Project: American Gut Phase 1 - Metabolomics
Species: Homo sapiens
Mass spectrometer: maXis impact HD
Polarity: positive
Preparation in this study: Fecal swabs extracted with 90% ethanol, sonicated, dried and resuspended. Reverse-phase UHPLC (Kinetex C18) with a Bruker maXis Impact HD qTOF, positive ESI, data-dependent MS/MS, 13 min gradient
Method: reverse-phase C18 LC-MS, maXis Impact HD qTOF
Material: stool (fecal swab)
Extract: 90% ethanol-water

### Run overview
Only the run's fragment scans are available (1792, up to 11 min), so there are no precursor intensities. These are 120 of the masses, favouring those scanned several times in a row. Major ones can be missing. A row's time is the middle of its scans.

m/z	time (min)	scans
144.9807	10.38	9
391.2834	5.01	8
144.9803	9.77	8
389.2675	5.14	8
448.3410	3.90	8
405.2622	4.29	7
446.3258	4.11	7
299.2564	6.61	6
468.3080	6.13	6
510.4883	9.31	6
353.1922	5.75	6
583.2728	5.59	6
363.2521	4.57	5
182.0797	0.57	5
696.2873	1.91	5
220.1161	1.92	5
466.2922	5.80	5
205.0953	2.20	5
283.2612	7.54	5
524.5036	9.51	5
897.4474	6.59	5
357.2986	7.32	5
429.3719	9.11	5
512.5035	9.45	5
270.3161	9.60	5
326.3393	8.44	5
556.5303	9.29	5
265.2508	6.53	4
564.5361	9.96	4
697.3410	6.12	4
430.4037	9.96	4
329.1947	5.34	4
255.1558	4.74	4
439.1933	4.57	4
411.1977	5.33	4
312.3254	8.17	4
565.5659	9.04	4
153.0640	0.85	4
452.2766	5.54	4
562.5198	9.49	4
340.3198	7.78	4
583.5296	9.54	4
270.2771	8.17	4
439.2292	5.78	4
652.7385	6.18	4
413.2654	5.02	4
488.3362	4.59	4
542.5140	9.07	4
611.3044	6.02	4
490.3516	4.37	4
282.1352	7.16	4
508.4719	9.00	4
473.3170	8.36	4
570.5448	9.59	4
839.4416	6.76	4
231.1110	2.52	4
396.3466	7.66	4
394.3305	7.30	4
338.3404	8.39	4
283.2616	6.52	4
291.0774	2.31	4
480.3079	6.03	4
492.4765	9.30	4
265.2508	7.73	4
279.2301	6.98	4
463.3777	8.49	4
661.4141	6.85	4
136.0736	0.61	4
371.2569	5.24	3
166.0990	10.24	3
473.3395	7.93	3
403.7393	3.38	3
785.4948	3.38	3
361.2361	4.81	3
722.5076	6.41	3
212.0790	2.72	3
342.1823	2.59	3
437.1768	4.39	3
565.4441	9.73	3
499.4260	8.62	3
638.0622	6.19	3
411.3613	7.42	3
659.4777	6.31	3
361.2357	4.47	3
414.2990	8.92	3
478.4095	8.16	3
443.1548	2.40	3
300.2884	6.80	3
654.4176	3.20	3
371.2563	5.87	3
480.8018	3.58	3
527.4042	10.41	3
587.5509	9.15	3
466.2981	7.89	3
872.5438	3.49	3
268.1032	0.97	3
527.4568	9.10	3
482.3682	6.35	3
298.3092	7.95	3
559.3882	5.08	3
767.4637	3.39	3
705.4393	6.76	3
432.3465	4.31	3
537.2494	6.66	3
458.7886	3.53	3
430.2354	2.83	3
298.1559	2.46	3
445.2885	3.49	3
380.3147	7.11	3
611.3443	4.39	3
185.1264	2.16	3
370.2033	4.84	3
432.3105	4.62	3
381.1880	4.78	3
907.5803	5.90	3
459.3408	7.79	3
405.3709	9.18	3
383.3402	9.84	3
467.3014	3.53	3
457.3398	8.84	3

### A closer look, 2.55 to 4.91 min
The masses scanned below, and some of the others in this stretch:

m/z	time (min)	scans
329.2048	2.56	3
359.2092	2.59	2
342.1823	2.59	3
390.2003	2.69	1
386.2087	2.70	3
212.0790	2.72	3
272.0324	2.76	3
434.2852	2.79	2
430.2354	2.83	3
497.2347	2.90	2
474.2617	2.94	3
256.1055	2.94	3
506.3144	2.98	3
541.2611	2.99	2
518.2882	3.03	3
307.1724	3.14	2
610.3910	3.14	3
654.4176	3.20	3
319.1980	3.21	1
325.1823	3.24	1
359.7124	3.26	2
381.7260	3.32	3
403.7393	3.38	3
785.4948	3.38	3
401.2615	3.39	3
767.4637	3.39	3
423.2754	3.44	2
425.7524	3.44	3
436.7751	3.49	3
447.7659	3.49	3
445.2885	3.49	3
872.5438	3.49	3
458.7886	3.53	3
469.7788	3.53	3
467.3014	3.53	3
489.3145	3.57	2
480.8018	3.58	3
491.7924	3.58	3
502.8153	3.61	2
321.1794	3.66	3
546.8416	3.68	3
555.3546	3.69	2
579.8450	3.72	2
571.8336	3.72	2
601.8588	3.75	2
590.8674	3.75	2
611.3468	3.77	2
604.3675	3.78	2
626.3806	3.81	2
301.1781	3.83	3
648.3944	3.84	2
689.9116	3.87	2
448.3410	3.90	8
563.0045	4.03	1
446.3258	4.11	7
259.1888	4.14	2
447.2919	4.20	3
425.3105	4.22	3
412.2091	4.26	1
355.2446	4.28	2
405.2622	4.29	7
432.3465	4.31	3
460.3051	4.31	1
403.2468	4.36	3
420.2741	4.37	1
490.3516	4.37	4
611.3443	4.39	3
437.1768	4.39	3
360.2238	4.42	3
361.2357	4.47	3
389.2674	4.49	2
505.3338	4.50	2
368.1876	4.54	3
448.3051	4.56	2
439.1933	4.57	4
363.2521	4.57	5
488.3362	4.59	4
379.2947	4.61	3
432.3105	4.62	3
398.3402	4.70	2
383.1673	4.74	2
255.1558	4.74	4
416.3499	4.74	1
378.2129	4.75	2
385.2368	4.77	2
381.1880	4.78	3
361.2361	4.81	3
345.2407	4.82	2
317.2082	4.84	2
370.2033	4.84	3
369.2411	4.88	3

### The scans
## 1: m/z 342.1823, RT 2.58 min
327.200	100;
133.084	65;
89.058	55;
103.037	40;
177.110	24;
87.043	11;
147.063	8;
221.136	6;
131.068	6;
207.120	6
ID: Likely magnesium adduct ion: MgC18H28N3S+.

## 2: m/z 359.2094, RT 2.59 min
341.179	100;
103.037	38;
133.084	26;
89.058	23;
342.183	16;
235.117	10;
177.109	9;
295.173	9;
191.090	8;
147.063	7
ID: Likely magnesium adduct ion: MgC17H35O4S+.

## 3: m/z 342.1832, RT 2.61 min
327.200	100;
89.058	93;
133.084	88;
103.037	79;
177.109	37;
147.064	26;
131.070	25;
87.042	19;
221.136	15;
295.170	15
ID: Likely magnesium adduct ion: MgC18H28N3S+.

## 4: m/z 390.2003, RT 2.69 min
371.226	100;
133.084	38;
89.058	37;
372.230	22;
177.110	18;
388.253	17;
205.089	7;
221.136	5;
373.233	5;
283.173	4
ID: Tentative composition C20H28N3O5+. Another ion of the same compound would help confirm this. Some main peaks are unassigned, so the spectrum may be mixed.

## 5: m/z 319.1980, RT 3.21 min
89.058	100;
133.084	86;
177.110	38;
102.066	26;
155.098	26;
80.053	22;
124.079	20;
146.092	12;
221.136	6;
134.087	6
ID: Small ions: 89.058 C4H9O2+. Commonly read as 89.058 (polyethylene glycol unit), though other structures fit. Formula: undetermined. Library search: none.

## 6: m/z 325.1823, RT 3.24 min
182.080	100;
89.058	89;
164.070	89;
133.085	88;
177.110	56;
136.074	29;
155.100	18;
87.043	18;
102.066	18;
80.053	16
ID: Small ions: 89.058 C4H9O2+, 87.043 C4H7O2+. Commonly read as 89.058 (polyethylene glycol unit), though other structures fit. Formula: undetermined. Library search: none.

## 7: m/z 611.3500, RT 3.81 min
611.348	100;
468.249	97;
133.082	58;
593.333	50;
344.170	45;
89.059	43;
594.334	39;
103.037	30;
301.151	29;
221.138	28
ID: Precursor loses H2O to 593.333. Small ions: 103.037 C4H7O3+, 89.059 C4H9O2+. Commonly read as 89.059 (polyethylene glycol unit), though other structures fit. Formula: undetermined. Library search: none.

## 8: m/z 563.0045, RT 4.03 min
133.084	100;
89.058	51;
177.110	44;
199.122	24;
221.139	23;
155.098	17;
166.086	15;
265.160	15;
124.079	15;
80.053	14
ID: Small ions: 89.058 C4H9O2+. Commonly read as 89.058 (polyethylene glycol unit), though other structures fit. Formula: undetermined. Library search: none.

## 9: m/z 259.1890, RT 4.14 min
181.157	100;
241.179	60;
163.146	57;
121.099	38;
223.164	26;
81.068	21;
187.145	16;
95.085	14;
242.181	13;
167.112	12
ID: C14H27O4+; most likely C14H26O4 as [M+H]+. No structure assigned.
Peaks:
- 241.179 C14H25O3+ loss of H2O
- 187.145 C14H19+
- 181.157 C12H21O+ loss of C2H6O3
- 163.146 C12H19+
- 121.099 C9H13+
- 95.085 C7H11+
- 81.068 C6H9+

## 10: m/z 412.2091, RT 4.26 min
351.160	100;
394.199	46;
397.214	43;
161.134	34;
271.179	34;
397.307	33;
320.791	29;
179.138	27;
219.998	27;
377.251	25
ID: Precursor loses H2O to 394.199. Formula: undetermined. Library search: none.

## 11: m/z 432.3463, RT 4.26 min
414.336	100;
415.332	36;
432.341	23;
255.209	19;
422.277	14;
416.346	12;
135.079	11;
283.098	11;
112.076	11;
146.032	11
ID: Tentative composition C27H46NO3+.

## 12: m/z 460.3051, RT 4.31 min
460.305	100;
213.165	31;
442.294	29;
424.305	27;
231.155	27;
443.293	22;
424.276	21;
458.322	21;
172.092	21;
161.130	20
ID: Tentative composition C27H42NO5+. A better scan would help confirm this.

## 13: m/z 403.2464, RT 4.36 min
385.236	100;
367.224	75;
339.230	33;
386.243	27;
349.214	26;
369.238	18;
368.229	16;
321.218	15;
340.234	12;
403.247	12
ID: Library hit: Dehydrocholic acid; C24H34O5; [M+H]+; CC(CCC(=O)O)C1CCC2C3C(=O)CC4CC(=O)CCC4(C)C3CC(=O)C12C.
Peaks:
- 403.247 precursor
- 385.236 C24H33O4+ loss of H2O
- 367.224 C24H31O3+ loss of 2 H2O
- 349.214 C24H29O2+ loss of 3 H2O
- 339.230 C23H31O2+ loss of CH2O2 + H2O
- 321.218 C23H29O+

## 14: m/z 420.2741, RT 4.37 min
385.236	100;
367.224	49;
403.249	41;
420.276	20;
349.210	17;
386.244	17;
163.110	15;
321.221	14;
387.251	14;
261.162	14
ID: Appears at about the same time as scan 13, and together they fit one molecule, C24H34O5, as [M+H]+ there and [M+NH4]+ here. The ion is then C24H38NO5+.
Peaks:
- 385.236 C24H33O4+ loss of H2O + NH3
- 367.224 C24H31O3+ loss of 2 H2O + NH3
- 321.221 C23H29O+
- 163.110 C11H15O+

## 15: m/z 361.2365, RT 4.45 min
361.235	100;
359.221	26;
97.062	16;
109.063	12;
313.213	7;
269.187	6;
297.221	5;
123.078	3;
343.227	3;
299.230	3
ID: C22H33O4+; most likely C22H32O4 as [M+H]+. No structure assigned.

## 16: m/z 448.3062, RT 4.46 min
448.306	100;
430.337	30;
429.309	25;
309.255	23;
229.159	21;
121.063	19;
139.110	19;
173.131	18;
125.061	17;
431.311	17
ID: Composition C26H42NO5+; not identified further. A better scan would help confirm this.

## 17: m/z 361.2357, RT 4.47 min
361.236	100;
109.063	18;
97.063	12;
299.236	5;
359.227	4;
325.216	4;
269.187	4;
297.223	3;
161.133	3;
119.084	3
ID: C22H33O4+; most likely C22H32O4 as [M+H]+. No structure assigned.
Peaks:
- 361.236 precursor
- 325.216 C22H29O2+ loss of 2 H2O
- 299.236 C21H31O+ loss of CH2O3
- 269.187 C19H25O+ loss of C3H8O3
- 119.084 C9H11+
- 109.063 C7H9O+
- 97.063 C6H9O+
Possible structures for C22H32O4 [M+H]+ (probability):
- CC12CCC(=O)C=C1CCC1C2CCC2(C)C1CCC2(CCO)C(=O)O, p=0.05
- COC1(C(=O)CO)CCC2C3CCC4=CC(=O)CCC4(C)C3CCC21C, p=0.04
- CCOC(=O)C1(O)CCC2C3CCC4=CC(=O)CCC4(C)C3CCC21C, p=0.04
- CC12CCC(=O)C=C1CCC1C2CCC2(CCCC(=O)O)C(O)CCC12, p=0.03
- CC12CCC(=O)C=C1CCC1C2CCC2(C)C1CCC2(O)CCC(=O)O, p=0.03
- none of these, p=0.81

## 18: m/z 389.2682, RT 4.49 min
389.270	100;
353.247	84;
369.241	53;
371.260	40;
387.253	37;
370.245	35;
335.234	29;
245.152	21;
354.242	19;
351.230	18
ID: Precursor loses 2 H2O to 353.247, 3 H2O to 335.234. Formula: undetermined. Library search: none.

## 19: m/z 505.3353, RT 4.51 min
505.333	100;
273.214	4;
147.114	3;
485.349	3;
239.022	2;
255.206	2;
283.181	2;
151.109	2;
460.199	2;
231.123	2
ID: Tentative composition C24H50NaO9+. Another ion of the same compound would help confirm this.

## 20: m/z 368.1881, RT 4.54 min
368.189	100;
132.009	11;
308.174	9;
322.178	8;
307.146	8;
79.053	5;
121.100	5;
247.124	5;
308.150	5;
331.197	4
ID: Composition C19H30NO4S+; not identified further. A better scan would help confirm this.

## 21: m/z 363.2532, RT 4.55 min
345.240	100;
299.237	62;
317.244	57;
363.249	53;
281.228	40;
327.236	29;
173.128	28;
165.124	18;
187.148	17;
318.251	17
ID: Tentative composition C22H35O4+.
Peaks:
- 363.249 precursor
- 345.240 C22H33O3+ loss of H2O
- 317.244 C21H33O2+ loss of CH2O2
- 299.237 C21H31O+ loss of CH2O2 + H2O
- 187.148 C14H19+

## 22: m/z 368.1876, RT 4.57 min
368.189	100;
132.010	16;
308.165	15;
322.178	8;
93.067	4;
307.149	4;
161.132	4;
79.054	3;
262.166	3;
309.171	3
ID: C19H30NO4S+; most likely C19H29NO4S as [M+H]+. No structure assigned. A better scan would help confirm this.
Peaks:
- 368.189 precursor
- 322.178 C18H28NO2S+ loss of CH2O2
- 308.165 C17H26NO2S+ loss of C2H4O2
- 161.132 C12H17+
- 132.010 C4H6NO2S+
- 79.054 C6H7+

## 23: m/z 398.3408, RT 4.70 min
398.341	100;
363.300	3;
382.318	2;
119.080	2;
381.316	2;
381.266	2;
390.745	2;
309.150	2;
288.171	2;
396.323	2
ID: Tentative composition C27H44NO+.

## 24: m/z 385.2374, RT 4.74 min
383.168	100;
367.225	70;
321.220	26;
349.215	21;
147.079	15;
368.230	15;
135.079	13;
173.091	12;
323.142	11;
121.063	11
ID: C24H33O4+; most likely C24H32O4 as [M+H]+. No structure assigned.
Peaks:
- 367.225 C24H31O3+ loss of H2O
- 349.215 C24H29O2+ loss of 2 H2O
- 321.220 C23H29O+ loss of CH2O2 + H2O
- 147.079 C10H11O+
- 135.079 C9H11O+
- 121.063 C8H9O+
Possible structures for C24H32O4 [M+H]+ (probability):
- CC(CCC(=O)O)C1CCC2C3CCC4=CC(=O)C=CC4(C)C3CC(=O)C12C, p=0.39
- none of these, p=0.61

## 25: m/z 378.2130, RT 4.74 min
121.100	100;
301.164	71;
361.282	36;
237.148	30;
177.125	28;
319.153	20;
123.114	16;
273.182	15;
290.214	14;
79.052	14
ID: C17H32NO8+; most likely C17H28O8 as [M+NH4]+. No structure assigned. Class: Carboxylic acids and derivatives. A better scan would help confirm this.
Peaks:
- 301.164 C15H25O6+ loss of C2H7NO2
- 237.148 C14H21O3+
- 177.125 C12H17O+
- 121.100 C9H13+
- 79.052 C6H7+
Possible structures for C17H28O8 [M+NH4]+ (probability):
- [5-acetyloxy-3,3-bis(2-acetyloxyethyl)pentyl] acetate, CC(=O)OCCC(CCOC(C)=O)(CCOC(C)=O)CCOC(C)=O, p=0.13
- 4,6,8-triacetyloxynonan-2-yl acetate, CC(=O)OC(C)CC(CC(CC(C)OC(C)=O)OC(C)=O)OC(C)=O, p=0.10
- [(2R,3R,4R,5S)-3,4,5-triacetyloxynonan-2-yl] acetate, CCCCC(OC(C)=O)C(OC(C)=O)C(OC(C)=O)C(C)OC(C)=O, p=0.05
- none of these, p=0.72

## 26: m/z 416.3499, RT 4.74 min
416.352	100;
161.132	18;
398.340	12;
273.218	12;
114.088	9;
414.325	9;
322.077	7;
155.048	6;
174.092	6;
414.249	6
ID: Tentatively Tomatidine, CC1CCC2(NC1)OC1CC3C4CCC5CC(O)CCC5(C)C4CCC3(C)C1C2C (C27H45NO2, [M+H]+).

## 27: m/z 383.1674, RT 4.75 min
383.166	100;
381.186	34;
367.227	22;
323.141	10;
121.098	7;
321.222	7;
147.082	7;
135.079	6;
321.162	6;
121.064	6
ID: Comes out with scan 25, and together they fit one molecule, C17H28O8, as [M+NH4]+ there and [M+Na]+ here. So this ion is probably C17H28NaO8+.

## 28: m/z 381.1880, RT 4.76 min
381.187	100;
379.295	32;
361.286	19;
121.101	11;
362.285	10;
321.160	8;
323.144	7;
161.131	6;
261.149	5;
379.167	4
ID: Tentative composition C18H30NaO7+. A better scan would help confirm this.

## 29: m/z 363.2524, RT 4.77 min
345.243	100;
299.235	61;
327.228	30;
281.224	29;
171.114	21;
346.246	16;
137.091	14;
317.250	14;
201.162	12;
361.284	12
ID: C22H35O4+; most likely C22H34O4 as [M+H]+. No structure assigned.

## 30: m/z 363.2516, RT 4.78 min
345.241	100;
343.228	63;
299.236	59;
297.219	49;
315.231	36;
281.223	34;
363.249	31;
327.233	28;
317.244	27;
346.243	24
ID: C22H35O4+; most likely C22H34O4 as [M+H]+. No structure assigned.
Peaks:
- 363.249 precursor
- 345.241 C22H33O3+ loss of H2O
- 317.244 C21H33O2+ loss of CH2O2
- 315.231 C21H31O2+ loss of CH4O2
- 299.236 C21H31O+ loss of CH2O2 + H2O
- 297.219 C21H29O+
- 281.223 C21H29+

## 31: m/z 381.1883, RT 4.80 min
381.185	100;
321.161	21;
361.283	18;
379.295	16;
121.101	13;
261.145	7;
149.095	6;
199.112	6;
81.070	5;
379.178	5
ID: Tentative composition C18H30NaO7+. A better scan would help confirm this.

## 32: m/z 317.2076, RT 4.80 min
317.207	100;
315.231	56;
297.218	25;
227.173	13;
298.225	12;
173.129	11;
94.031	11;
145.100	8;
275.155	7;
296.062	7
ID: Tentative composition C20H29O3+. A better scan would help confirm this. Some main peaks are unassigned, so the spectrum may be mixed.

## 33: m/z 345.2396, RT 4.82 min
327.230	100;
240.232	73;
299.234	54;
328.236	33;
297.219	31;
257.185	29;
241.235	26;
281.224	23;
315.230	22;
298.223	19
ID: Tentative composition C22H33O3+.
Peaks:
- 327.230 C22H31O2+ loss of H2O
- 315.230 C21H31O2+ loss of CH2O
- 299.234 C21H31O+ loss of CH2O2
- 297.219 C21H29O+ loss of CH4O2
- 281.224 C21H29+ loss of CH2O2 + H2O

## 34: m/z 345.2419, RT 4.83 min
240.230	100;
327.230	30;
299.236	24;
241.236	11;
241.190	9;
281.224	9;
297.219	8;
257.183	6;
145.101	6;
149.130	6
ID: Tentative composition C22H33O3+. Some main peaks are unassigned, so the spectrum may be mixed.

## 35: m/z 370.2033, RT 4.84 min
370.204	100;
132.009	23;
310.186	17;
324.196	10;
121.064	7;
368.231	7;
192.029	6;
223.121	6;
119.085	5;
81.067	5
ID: Tentative composition C19H32NO4S+. A better scan would help confirm this.

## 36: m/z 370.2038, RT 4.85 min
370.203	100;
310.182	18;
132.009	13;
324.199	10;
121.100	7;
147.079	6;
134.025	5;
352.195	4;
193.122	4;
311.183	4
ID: Tentative composition C19H32NO4S+. A better scan would help confirm this.
Peaks:
- 370.203 precursor
- 324.199 C18H30NO2S+ loss of CH2O2
- 310.182 C17H28NO2S+ loss of C2H4O2
- 193.122 C12H17O2+
- 147.079 C10H11O+
- 134.025 C4H8NO2S+
- 132.009 C4H6NO2S+
- 121.100 C9H13+

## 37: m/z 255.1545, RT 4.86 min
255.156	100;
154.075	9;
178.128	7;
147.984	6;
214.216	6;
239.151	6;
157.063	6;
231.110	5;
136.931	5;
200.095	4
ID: Tentative composition C12H24NaO4+. A better scan would help confirm this.

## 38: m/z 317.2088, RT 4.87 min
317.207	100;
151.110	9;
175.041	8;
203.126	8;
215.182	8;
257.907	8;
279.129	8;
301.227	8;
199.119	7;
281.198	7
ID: Tentative composition C20H29O3+. A better scan would help confirm this.

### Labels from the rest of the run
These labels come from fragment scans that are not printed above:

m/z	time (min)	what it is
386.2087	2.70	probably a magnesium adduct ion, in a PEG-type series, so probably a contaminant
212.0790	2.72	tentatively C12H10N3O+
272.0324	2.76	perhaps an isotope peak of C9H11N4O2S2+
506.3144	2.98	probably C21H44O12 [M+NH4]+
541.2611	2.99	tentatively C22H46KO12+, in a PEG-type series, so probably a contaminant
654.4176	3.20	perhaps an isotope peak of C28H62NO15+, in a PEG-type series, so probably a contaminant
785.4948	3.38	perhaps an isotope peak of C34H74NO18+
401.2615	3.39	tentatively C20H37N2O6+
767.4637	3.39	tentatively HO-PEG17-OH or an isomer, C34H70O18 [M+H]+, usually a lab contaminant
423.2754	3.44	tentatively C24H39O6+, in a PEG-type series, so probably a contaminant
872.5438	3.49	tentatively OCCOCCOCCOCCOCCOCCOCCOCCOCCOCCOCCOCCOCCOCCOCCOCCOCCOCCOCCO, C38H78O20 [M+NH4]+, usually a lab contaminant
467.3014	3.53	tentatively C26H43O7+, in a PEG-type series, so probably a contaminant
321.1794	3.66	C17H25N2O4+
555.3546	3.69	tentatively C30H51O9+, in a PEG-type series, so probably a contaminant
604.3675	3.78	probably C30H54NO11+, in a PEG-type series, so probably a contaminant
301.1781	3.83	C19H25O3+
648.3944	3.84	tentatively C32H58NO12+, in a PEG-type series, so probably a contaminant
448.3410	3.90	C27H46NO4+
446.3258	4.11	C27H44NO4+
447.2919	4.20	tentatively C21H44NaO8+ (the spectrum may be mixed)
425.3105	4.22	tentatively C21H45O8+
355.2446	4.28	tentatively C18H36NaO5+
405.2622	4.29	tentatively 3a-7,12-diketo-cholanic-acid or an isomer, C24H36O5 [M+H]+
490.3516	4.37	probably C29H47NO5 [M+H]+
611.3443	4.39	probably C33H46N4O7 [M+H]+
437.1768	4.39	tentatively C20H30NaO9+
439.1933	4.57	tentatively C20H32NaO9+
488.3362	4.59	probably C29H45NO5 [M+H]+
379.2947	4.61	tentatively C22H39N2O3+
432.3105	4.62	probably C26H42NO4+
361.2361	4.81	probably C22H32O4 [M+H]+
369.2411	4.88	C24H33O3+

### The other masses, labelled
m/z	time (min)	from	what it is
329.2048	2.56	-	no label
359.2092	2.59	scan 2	probably a magnesium adduct ion, in a PEG-type series, so probably a contaminant
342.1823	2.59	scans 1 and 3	probably a magnesium adduct ion, in a PEG-type series, so probably a contaminant
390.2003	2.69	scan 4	tentatively C20H28N3O5+ (the spectrum may be mixed)
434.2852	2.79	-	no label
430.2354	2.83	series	probably a PEG-type polymer or detergent, in a series 44.026 Da apart in neutral mass
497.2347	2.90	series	probably a PEG-type polymer or detergent, in a series 44.026 Da apart in neutral mass
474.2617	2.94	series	probably a PEG-type polymer or detergent, in a series 44.026 Da apart in neutral mass
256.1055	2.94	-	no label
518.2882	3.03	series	probably a PEG-type polymer or detergent, in a series 44.026 Da apart in neutral mass
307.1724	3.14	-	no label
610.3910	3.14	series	probably a PEG-type polymer or detergent, in a series 44.026 Da apart in neutral mass
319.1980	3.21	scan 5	no label
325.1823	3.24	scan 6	no label
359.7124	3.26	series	probably a PEG-type polymer or detergent, in a series 44.026 Da apart in neutral mass
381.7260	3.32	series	probably a PEG-type polymer or detergent, in a series 44.026 Da apart in neutral mass
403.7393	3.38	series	probably a PEG-type polymer or detergent, in a series 44.026 Da apart in neutral mass
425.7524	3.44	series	probably a PEG-type polymer or detergent, in a series 44.026 Da apart in neutral mass
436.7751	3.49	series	probably a PEG-type polymer or detergent, in a series 44.026 Da apart in neutral mass
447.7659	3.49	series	probably a PEG-type polymer or detergent, in a series 44.026 Da apart in neutral mass
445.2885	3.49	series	probably a PEG-type polymer or detergent, in a series 44.026 Da apart in neutral mass
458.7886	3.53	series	probably a PEG-type polymer or detergent, in a series 44.026 Da apart in neutral mass
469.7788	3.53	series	probably a PEG-type polymer or detergent, in a series 44.026 Da apart in neutral mass
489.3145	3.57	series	probably a PEG-type polymer or detergent, in a series 44.026 Da apart in neutral mass
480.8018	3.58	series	probably a PEG-type polymer or detergent, in a series 44.026 Da apart in neutral mass
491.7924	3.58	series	probably a PEG-type polymer or detergent, in a series 44.026 Da apart in neutral mass
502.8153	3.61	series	probably a PEG-type polymer or detergent, in a series 44.026 Da apart in neutral mass
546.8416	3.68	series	probably a PEG-type polymer or detergent, in a series 44.026 Da apart in neutral mass
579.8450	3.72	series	probably a PEG-type polymer or detergent, in a series 44.026 Da apart in neutral mass
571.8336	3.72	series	probably a PEG-type polymer or detergent, in a series 44.026 Da apart in neutral mass
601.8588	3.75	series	probably a PEG-type polymer or detergent, in a series 44.026 Da apart in neutral mass
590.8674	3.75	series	probably a PEG-type polymer or detergent, in a series 44.026 Da apart in neutral mass
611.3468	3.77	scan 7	no label
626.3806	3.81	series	probably a PEG-type polymer or detergent, in a series 44.026 Da apart in neutral mass
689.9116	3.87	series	probably a PEG-type polymer or detergent, in a series 44.026 Da apart in neutral mass
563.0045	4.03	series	probably a PEG-type polymer or detergent, in a series 44.026 Da apart in neutral mass
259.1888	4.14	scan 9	probably C14H26O4 [M+H]+
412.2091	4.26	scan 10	no label
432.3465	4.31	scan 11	tentatively C27H46NO3+
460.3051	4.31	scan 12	tentatively C27H42NO5+
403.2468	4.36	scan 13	putatively Dehydrocholic acid, C24H34O5 [M+H]+
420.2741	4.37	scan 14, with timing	probably [M+NH4]+ of the molecule that gives 403.2468 (putatively Dehydrocholic acid)
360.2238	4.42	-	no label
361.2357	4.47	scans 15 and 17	probably C22H32O4 [M+H]+
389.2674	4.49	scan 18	no label
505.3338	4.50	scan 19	tentatively C24H50NaO9+
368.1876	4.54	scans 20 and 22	probably C19H29NO4S [M+H]+
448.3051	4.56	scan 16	probably C26H42NO5+
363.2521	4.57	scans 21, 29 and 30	probably C22H34O4 [M+H]+
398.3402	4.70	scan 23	tentatively C27H44NO+
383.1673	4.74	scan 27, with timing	probably [M+Na]+ of the molecule that gives 378.2129 (C17H28O8)
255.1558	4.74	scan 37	tentatively C12H24NaO4+
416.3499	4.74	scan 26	tentatively Tomatidine, C27H45NO2 [M+H]+
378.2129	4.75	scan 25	probably C17H28O8 [M+NH4]+
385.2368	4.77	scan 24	probably C24H32O4 [M+H]+
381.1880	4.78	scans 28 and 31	tentatively C18H30NaO7+
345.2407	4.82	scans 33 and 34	tentatively C22H33O3+
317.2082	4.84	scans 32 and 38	tentatively C20H29O3+ (the spectrum may be mixed)
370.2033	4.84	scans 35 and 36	tentatively C19H32NO4S+

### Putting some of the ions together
- At 4.36 min, 2 masses probably come from one molecule, putatively Dehydrocholic acid (C24H34O5): 403.2468 [M+H]+ and 420.2741 [M+NH4]+.
- At 4.75 min, 2 masses probably come from one molecule, C17H28O8: 378.2129 [M+NH4]+ and 383.1673 [M+Na]+.